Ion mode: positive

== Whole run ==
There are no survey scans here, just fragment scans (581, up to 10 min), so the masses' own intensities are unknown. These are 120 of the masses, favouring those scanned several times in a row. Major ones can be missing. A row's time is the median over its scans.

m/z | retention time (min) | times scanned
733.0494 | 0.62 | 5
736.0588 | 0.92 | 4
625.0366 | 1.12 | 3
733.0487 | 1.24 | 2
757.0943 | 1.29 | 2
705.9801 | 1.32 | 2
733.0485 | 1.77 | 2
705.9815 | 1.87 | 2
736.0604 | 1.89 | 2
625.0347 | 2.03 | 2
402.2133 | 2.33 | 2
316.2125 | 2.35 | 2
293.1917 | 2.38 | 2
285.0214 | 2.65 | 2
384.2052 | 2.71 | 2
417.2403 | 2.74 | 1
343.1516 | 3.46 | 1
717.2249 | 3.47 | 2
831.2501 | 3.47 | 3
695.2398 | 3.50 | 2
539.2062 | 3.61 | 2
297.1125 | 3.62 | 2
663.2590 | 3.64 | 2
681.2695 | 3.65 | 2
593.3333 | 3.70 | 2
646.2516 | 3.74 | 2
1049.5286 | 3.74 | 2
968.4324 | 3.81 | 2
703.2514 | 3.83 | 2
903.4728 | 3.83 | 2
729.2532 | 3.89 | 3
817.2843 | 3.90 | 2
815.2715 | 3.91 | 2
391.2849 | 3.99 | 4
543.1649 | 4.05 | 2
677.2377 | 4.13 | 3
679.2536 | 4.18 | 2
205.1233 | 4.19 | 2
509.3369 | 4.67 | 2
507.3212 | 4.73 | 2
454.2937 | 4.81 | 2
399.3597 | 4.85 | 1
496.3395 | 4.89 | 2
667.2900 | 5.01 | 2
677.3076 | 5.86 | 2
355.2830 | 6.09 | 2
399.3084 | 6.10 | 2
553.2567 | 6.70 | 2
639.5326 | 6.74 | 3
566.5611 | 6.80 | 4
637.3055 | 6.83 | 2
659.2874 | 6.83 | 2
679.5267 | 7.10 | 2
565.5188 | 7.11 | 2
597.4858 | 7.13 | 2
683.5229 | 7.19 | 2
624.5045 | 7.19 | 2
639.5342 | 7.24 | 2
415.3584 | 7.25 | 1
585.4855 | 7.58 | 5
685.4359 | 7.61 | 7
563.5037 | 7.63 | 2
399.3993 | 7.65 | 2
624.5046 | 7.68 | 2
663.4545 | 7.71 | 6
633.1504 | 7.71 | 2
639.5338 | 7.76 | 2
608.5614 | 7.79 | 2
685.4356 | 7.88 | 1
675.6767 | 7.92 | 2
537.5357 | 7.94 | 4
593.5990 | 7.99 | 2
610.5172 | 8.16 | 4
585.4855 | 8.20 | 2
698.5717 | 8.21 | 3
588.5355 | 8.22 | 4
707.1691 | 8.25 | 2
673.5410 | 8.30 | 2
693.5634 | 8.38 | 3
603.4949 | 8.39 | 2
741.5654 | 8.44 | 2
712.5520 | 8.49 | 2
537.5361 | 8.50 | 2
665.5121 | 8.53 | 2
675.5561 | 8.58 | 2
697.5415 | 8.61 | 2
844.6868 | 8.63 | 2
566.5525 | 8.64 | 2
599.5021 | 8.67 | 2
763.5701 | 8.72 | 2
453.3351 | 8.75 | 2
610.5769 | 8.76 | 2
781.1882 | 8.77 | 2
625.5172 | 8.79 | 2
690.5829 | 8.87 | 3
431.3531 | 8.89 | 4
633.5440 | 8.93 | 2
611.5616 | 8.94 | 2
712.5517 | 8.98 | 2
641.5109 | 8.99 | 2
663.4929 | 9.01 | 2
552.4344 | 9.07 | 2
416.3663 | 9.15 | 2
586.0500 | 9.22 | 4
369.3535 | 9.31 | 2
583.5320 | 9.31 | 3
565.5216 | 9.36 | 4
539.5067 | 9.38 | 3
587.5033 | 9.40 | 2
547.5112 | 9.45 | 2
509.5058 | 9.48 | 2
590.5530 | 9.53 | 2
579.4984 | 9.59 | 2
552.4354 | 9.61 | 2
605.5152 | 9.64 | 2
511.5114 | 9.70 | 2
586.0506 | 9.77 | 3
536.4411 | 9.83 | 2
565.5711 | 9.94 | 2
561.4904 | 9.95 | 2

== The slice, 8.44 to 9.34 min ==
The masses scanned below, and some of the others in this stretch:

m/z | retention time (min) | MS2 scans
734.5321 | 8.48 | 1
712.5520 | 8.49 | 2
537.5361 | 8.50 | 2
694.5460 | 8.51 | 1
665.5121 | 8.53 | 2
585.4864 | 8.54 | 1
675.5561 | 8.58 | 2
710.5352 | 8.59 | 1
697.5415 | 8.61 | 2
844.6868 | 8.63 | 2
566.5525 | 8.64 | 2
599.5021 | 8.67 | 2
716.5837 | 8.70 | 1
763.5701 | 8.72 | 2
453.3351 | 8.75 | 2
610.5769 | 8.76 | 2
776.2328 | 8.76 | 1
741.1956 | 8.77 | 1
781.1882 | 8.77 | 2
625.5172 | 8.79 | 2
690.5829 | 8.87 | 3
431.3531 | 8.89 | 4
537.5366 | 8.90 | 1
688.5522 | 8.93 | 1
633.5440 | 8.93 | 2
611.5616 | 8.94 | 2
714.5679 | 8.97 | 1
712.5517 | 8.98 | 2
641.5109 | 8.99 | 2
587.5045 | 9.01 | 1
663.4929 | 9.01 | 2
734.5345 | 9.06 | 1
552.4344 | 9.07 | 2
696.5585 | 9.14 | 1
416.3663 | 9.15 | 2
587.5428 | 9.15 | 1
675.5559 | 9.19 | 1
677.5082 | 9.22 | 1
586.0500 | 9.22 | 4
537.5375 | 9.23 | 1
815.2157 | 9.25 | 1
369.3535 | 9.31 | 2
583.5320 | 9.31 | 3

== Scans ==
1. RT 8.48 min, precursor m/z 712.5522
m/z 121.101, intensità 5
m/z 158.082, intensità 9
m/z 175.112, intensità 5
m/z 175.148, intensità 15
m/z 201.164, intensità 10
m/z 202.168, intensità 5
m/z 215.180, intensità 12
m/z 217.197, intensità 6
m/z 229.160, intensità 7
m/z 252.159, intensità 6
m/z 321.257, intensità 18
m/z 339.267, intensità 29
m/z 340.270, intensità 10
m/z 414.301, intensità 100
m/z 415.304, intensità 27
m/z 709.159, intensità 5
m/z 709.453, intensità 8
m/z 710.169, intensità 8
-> Tentatively CCCCCC=CCC=CCCCCCCCC(=O)OC1CCC2(C)C(CCC3C2CC(O)C2(C)C(C(C)CCC(=O)NCC(=O)O)CCC32)C1 or a related isomer (C44H73NO6, [M+H]+). Class: Steroids and steroid derivatives. This scan alone may not settle the call.
Peaks:
  414.301 C26H40NO3+
  229.160 C16H21O+
  217.197 C16H25+
  215.180 C16H23+
  201.164 C15H21+
  175.112 C12H15O+
  158.082 C7H12NO3+
  121.101 C9H13+
Candidates for C44H73NO6 [M+H]+, with the chance of each:
  CCCCCC=CCC=CCCCCCCCC(=O)OC1CCC2(C)C(CCC3C2CC(O)C2(C)C(C(C)CCC(=O)NCC(=O)O)CCC32)C1 (35%)
  CCCCCC=CCC=CCCCCCCCC(=O)OC1CCC2(C)C(C1)CC(O)C1C2CCC2(C)C(C(C)CCC(=O)NCC(=O)O)CCC12 (in silico) (3%)
  other (62%)

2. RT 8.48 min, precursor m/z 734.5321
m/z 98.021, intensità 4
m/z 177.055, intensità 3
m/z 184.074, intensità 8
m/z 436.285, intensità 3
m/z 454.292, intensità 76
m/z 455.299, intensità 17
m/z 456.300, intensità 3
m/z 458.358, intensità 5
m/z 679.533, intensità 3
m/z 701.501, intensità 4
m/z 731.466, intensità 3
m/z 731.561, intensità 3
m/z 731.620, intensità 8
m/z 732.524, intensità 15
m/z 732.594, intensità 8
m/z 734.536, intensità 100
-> Elutes with scan 1, and together they fit one molecule, C44H73NO6, as [M+H]+ there and [M+Na]+ here. So this ion is probably C44H73NNaO6+.

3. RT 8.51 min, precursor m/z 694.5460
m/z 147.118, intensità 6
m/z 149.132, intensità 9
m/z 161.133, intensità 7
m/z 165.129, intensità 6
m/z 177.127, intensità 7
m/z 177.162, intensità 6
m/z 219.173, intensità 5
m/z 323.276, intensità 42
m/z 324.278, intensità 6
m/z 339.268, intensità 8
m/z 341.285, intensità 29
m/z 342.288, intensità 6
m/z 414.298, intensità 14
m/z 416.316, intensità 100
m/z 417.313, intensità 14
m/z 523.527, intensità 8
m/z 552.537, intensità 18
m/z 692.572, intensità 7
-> Ion formula probably C44H72NO5+. This scan alone may not settle the call.

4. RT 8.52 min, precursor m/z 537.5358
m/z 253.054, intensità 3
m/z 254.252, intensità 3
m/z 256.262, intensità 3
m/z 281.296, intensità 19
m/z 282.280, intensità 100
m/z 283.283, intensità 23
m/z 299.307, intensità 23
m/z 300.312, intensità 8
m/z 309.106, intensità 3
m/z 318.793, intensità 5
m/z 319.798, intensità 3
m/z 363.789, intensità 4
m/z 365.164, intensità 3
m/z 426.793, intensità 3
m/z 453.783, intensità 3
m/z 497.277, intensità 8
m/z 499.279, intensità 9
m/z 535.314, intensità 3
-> Tentatively N-[2-(hexadecanoylamino)ethyl]hexadecanamide, CCCCCCCCCCCCCCCC(=O)NCCNC(=O)CCCCCCCCCCCCCCC or a related isomer (C34H68N2O2, [M+H]+). Class: Fatty Acyls. This scan alone may not settle the call.
Peaks:
  299.307 C18H39N2O+
  282.280 C18H36NO+
  281.296 C18H37N2+

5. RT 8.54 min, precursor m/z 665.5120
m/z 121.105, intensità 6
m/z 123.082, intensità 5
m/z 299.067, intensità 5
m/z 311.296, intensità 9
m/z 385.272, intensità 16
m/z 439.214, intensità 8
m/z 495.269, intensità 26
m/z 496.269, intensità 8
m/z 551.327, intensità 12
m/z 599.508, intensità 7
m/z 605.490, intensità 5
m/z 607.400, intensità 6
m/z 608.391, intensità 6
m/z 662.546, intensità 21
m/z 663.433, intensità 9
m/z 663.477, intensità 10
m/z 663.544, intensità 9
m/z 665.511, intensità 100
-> Neutral losses: C2H4O2 to 605.490. Fragments with one fitting formula: 123.082 C8H11O+. No confident formula. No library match.

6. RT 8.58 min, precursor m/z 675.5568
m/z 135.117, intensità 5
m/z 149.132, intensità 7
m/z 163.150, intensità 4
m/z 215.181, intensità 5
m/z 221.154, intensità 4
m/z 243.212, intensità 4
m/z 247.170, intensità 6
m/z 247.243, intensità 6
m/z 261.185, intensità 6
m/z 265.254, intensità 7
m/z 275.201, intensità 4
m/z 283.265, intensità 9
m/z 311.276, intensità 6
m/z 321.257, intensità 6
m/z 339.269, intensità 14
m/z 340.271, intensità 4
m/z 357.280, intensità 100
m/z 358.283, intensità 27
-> Ion formula C42H75O6+; adduct and structure open. Class: Steroids and steroid derivatives.
Peaks:
  357.280 C24H37O2+
  339.269 C24H35O+
  311.276 C23H35+
  283.265 C18H35O2+
  275.201 C18H27O2+
  265.254 C18H33O+
  261.185 C17H25O2+
  247.243 C18H31+
  247.170 C16H23O2+
  243.212 C18H27+
  215.181 C16H23+
  163.150 C12H19+
  149.132 C11H17+
  135.117 C10H15+

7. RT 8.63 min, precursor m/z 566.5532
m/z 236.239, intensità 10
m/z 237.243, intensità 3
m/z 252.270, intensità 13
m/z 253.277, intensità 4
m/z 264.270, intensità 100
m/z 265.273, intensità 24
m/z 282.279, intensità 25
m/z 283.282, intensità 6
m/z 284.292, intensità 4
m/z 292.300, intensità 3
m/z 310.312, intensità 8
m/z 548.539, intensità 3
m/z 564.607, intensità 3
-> Fragments are those of a ceramide. Mass fits Cer 18:1;O2/18:0, C36H71NO3, as [M+H]+.
Peaks:
  310.312 C20H40NO+
  282.279 C18H36NO+
  264.270 C18H34N+
  252.270 C17H34N+
  236.239 C16H30N+

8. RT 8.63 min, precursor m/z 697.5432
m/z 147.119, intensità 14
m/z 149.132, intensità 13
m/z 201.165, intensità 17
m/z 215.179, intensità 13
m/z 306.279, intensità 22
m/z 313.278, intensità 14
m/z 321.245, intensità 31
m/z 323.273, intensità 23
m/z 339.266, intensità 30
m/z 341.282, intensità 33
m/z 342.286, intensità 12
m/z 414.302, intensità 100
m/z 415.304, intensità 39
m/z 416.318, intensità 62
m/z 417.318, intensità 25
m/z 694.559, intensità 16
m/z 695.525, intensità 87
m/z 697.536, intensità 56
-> No confident formula. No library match.

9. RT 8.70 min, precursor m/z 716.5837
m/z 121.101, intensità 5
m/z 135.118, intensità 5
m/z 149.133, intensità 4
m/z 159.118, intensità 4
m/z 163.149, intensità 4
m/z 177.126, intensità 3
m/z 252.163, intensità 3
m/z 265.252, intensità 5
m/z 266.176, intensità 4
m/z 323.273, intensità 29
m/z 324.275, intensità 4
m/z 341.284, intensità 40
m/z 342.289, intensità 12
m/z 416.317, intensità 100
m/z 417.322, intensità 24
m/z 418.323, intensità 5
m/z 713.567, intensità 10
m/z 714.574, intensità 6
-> Ion C44H78NO6+, likely [M+H]+ of C44H77NO6; structure open. Class: Steroids and steroid derivatives.
Peaks:
  416.317 C26H42NO3+
  341.284 C24H37O+
  323.273 C24H35+
  163.149 C12H19+
  159.118 C12H15+
  149.133 C11H17+
  135.118 C10H15+
  121.101 C9H13+
Candidates for C44H77NO6 [M+H]+, with the chance of each:
  CCCCCCC(O)CCCCCCCCCCC(=O)OC1CCC2(C)C(CCC3C2CCC2(C)C(C(C)CCC(=O)NCC(=O)O)CCC32)C1 (in silico) (17%)
  other (83%)

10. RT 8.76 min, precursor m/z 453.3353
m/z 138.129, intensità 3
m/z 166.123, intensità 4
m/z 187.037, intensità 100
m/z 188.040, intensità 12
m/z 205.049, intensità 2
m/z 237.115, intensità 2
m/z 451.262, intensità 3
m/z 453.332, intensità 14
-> Ion formula probably C28H46NaO3+.
Peaks:
  453.332 precursor
  187.037 C9H8NaO3+
Candidates for C28H46O3 [M+Na]+, with the chance of each:
  Cc1c(O)cc2c(c1C=O)OC(C)(CCCC(C)CCCC(C)CCCC(C)C)CC2 (11%)
  Cc1cc(O)c(C=O)c2c1OC(C)(CCCC(C)CCCC(C)CCCC(C)C)CC2 (10%)
  CC(=O)c1c(O)ccc2c1OC(C)(CCCC(C)CCCC(C)CCCC(C)C)CC2 (6%)
  CC(=O)c1cc2c(cc1O)OC(C)(CCCC(C)CCCC(C)CCCC(C)C)CC2 (4%)
  other (69%)

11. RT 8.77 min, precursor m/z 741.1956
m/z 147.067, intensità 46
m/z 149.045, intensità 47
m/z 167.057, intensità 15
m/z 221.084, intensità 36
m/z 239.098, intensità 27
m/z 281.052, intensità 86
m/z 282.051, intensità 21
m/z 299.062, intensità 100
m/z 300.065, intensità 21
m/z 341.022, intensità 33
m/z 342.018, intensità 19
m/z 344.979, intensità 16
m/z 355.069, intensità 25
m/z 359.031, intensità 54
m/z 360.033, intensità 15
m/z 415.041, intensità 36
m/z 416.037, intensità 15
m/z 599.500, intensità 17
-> Fragments with one fitting formula: 167.057 C6H7N4O2+, 149.045 C5H9O5+. No confident formula. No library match.

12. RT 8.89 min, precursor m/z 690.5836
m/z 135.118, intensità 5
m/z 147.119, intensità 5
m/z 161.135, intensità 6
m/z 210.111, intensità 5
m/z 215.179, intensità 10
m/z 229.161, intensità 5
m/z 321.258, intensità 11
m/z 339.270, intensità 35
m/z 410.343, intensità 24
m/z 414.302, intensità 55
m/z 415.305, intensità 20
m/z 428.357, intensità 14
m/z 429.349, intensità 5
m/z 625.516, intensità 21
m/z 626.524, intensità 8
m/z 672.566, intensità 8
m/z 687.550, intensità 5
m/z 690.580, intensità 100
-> Fragments with one fitting formula: 135.118 C10H15+. No confident formula. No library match.

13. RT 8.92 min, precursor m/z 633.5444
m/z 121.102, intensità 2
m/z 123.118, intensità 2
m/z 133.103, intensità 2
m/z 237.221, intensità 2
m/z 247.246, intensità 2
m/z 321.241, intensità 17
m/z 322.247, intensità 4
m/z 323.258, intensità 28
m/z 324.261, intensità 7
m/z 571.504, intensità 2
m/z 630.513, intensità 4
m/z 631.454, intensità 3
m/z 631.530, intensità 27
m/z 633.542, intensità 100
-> Fragments with one fitting formula: 121.102 C9H13+. Candidate ion formulas, none certain: C35H73N2O7+ 0.11. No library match.

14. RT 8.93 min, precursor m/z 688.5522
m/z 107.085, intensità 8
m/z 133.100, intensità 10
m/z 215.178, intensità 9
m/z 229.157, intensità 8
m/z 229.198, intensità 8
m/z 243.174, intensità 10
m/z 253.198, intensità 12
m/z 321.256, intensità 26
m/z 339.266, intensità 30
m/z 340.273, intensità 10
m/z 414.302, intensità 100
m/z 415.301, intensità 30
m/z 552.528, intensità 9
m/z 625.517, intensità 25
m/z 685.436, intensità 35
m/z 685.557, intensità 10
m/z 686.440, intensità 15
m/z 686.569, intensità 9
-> Ion formula C42H74NO6+; adduct and structure open.

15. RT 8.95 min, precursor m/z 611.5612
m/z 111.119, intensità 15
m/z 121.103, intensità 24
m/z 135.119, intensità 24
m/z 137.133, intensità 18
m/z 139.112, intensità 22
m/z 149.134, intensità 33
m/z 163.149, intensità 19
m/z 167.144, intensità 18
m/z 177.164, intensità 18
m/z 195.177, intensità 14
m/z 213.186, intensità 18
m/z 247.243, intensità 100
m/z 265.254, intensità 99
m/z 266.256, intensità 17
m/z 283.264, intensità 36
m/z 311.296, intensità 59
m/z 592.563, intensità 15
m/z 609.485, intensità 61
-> Ion formula probably C38H75O5+.
Peaks:
  311.296 C20H39O2+
  283.264 C18H35O2+
  265.254 C18H33O+
  247.243 C18H31+
  213.186 C13H25O2+
  177.164 C13H21+
  167.144 C11H19O+
  163.149 C12H19+
  149.134 C11H17+
  139.112 C9H15O+
  137.133 C10H17+

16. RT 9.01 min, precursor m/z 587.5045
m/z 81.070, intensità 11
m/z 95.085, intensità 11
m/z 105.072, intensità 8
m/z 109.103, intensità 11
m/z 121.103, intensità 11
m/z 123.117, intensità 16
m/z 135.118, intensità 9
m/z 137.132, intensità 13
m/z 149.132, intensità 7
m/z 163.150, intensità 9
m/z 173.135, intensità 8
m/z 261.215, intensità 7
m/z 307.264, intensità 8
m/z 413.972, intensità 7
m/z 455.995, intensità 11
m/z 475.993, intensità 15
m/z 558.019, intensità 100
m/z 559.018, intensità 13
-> Ion formula probably C38H67O4+. Much of the strong signal is not assigned to this ion.

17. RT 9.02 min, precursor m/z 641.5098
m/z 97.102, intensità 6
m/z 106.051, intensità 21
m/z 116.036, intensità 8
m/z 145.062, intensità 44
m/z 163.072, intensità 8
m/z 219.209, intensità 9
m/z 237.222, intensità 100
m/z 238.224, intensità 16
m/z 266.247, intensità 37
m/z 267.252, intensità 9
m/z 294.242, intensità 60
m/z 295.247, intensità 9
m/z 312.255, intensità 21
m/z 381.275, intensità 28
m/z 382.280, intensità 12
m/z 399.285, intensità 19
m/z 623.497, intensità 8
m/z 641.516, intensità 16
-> Ion C36H69N2O7+, likely [M+H]+ of C36H68N2O7; structure open. Class: Carboxylic acids and derivatives.
Peaks:
  641.516 precursor
  312.255 C18H34NO3+
  237.222 C16H29O+
  163.072 C5H11N2O4+
  145.062 C5H9N2O3+
  116.036 C4H6NO3+
  106.051 C3H8NO3+
  97.102 C7H13+
Candidates for C36H68N2O7 [M+H]+, with the chance of each:
  Topostin D (D640), CCCCCCCCCCCCCC(CC(=O)NCC(=O)NC(CO)C(=O)O)OC(=O)CCCCCCCCCCCC(C)C (21%)
  CC(C)CCCCCCCCCCCC(=O)OC(CCCCCCCCCCC(C)C)CC(=O)NCC(=O)NC(CO)C(=O)O (20%)
  NAGlySer 15:0/16:0, CCCCCCCCCCCCCCC(=O)OC(CCCCCCCC)CCCCCCC(=O)NCC(=O)NC(CO)C(=O)O (13%)
  other (46%)

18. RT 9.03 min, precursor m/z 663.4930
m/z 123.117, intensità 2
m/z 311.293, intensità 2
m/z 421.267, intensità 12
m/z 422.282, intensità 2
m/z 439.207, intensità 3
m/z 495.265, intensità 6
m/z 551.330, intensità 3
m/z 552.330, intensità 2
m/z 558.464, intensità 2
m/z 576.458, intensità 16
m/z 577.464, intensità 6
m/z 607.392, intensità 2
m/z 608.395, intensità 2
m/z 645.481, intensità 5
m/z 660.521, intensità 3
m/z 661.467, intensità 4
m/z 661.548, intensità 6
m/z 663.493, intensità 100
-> Comes out with scan 17, and together they fit one molecule, C36H68N2O7, as [M+H]+ there and [M+Na]+ here. So this ion is probably C36H68N2NaO7+.

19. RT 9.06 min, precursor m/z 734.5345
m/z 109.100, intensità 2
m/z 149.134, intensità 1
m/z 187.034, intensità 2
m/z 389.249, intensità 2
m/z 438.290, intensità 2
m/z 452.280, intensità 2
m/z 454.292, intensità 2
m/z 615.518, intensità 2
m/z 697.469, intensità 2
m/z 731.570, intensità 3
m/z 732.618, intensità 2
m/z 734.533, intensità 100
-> Ion formula probably C44H73NNaO6+. This scan alone may not settle the call.

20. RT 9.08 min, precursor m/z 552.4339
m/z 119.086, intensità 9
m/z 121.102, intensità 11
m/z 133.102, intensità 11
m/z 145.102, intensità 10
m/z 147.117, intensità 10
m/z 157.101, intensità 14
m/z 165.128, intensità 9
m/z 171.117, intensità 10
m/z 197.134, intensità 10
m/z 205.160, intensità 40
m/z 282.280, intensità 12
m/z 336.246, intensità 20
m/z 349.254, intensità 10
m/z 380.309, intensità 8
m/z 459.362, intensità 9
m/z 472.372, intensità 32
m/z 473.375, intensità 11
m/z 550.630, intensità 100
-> Fragments with one fitting formula: 171.117 C13H15+, 165.128 C11H17O+, 157.101 C12H13+, 147.117 C11H15+, 145.102 C11H13+, 133.102 C10H13+, 121.102 C9H13+, 119.086 C9H11+. No confident formula. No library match.

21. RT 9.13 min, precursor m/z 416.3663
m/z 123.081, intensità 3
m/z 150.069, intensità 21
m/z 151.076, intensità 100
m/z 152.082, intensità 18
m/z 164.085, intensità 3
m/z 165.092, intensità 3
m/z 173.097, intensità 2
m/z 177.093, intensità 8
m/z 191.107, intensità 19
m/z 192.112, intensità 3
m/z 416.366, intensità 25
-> Candidate ion formulas, none certain: C24H51NO2P+ 0.12. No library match.

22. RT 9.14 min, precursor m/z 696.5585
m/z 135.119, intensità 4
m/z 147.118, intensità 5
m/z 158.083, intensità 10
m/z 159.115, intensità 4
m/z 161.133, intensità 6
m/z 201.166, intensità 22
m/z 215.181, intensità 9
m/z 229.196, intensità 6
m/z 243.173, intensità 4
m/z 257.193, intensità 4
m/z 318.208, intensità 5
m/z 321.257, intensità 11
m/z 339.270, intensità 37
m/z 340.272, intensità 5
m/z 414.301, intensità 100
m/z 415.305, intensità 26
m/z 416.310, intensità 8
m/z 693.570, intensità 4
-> Ion C44H74NO5+, likely [M+H-H2O]+ of C44H75NO6; structure open. Class: Steroids and steroid derivatives. This scan alone may not settle the call.
Peaks:
  414.301 C26H40NO3+
  339.270 C24H35O+
  318.208 C19H28NO3+
  229.196 C17H25+
  215.181 C16H23+
  161.133 C12H17+
  158.083 C7H12NO3+
  147.118 C11H15+

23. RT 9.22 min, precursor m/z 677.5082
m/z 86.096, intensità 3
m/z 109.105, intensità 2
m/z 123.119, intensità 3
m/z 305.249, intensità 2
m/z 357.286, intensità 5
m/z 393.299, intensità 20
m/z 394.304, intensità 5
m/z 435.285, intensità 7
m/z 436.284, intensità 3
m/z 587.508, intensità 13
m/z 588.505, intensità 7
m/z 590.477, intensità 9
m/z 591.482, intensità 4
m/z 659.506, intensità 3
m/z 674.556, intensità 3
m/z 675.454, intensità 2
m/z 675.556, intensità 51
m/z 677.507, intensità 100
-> Ion formula C37H70N2NaO7+; adduct and structure open. This scan alone may not settle the call.

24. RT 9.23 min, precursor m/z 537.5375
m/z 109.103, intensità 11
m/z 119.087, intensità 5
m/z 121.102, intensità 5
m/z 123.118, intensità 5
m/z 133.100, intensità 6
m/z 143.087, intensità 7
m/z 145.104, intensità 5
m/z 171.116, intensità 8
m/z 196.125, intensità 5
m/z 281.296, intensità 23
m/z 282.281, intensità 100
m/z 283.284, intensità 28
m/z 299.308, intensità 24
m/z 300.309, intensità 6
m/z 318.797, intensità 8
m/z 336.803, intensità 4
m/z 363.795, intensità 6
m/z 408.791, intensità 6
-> Ion formula probably C34H69N2O2+.
Peaks:
  299.308 C18H39N2O+
  282.281 C18H36NO+
  281.296 C18H37N2+
  143.087 C11H11+
  123.118 C9H15+
  121.102 C9H13+
  119.087 C9H11+
Candidates for C34H68N2O2 [M+H]+, with the chance of each:
  N-[2-(hexadecanoylamino)ethyl]hexadecanamide, CCCCCCCCCCCCCCCC(=O)NCCNC(=O)CCCCCCCCCCCCCCC (23%)
  2-hexyl-N-[2-(2-hexyldecanoylamino)ethyl]decanamide, CCCCCCCCC(CCCCCC)C(=O)NCCNC(=O)C(CCCCCC)CCCCCCCC (6%)
  other (71%)

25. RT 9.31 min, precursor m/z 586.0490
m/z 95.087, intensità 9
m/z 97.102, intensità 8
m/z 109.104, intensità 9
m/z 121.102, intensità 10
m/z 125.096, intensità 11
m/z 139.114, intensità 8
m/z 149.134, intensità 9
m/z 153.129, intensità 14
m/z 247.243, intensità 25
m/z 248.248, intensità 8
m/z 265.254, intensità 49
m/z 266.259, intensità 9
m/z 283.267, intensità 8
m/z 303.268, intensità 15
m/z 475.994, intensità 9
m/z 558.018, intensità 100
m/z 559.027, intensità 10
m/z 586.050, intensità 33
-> Neutral losses: C2H4 to 558.018. Fragments with one fitting formula: 153.129 C10H17O+, 121.102 C9H13+, 97.102 C7H13+, 95.087 C7H11+. No confident formula. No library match.

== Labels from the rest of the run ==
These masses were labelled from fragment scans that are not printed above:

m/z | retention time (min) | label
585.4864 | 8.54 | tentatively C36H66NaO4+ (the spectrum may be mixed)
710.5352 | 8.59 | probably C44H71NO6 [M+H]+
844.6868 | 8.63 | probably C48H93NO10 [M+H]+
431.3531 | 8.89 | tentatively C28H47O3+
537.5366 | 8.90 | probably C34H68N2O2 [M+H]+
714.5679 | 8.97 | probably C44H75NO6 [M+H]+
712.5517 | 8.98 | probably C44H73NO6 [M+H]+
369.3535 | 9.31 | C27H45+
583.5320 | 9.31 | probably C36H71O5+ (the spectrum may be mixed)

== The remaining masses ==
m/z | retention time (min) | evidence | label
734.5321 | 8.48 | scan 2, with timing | probably [M+Na]+ of the molecule that gives 712.5520 (C44H73NO6)
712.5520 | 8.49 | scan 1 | tentatively CCCCCC=CCC=CCCCCCCCC(=O)OC1CCC2(C)C(CCC3C2CC(O)C2(C)C(C(C)CCC(=O)NCC(=O)O)CCC32)C1 or an isomer, C44H73NO6 [M+H]+
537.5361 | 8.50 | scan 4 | tentatively N-[2-(hexadecanoylamino)ethyl]hexadecanamide or an isomer, C34H68N2O2 [M+H]+, usually a lab contaminant
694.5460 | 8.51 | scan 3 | tentatively C44H72NO5+
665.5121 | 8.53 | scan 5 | unassigned
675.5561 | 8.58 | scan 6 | C42H75O6+
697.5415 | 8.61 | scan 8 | unassigned
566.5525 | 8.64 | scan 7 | Cer 18:1;O2/18:0, C36H71NO3 [M+H]+
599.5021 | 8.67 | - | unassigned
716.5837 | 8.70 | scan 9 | probably C44H77NO6 [M+H]+
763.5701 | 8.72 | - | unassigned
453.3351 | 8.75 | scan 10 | tentatively C28H46NaO3+
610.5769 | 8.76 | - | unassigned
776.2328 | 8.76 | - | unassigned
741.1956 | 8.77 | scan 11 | unassigned
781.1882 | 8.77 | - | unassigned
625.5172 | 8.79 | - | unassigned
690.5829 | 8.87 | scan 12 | unassigned
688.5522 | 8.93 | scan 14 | probably C42H74NO6+
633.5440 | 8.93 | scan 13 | unassigned
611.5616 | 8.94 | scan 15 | tentatively C38H75O5+
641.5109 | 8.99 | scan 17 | probably C36H68N2O7 [M+H]+
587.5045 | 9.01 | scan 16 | tentatively C38H67O4+ (the spectrum may be mixed)
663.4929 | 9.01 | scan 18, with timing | probably [M+Na]+ of the molecule that gives 641.5109 (C36H68N2O7)
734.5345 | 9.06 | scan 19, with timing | probably [M+Na]+ of the molecule that gives 712.5517 (C44H73NO6)
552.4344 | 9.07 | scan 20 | unassigned
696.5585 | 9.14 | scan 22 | probably C44H75NO6 [M+H-H2O]+
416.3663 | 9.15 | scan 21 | unassigned
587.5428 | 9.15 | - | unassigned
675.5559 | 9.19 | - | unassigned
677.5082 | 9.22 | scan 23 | probably C37H70N2NaO7+
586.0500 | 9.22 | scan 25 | unassigned
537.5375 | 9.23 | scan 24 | tentatively C34H69N2O2+
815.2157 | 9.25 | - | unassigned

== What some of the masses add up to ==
- At 8.49 min, 2 masses probably come from one molecule, tentatively CCCCCC=CCC=CCCCCCCCC(=O)OC1CCC2(C)C(CCC3C2CC(O)C2(C)C(C(C)CCC(=O)NCC(=O)O)CCC32)C1 or an isomer (C44H73NO6): 712.5520 [M+H]+ and 734.5321 [M+Na]+.
- At 8.98 min, 2 masses probably come from one molecule, C44H73NO6: 712.5517 [M+H]+ and 734.5345 [M+Na]+.
- At 8.99 min, 2 masses probably come from one molecule, C36H68N2O7: 641.5109 [M+H]+ and 663.4929 [M+Na]+.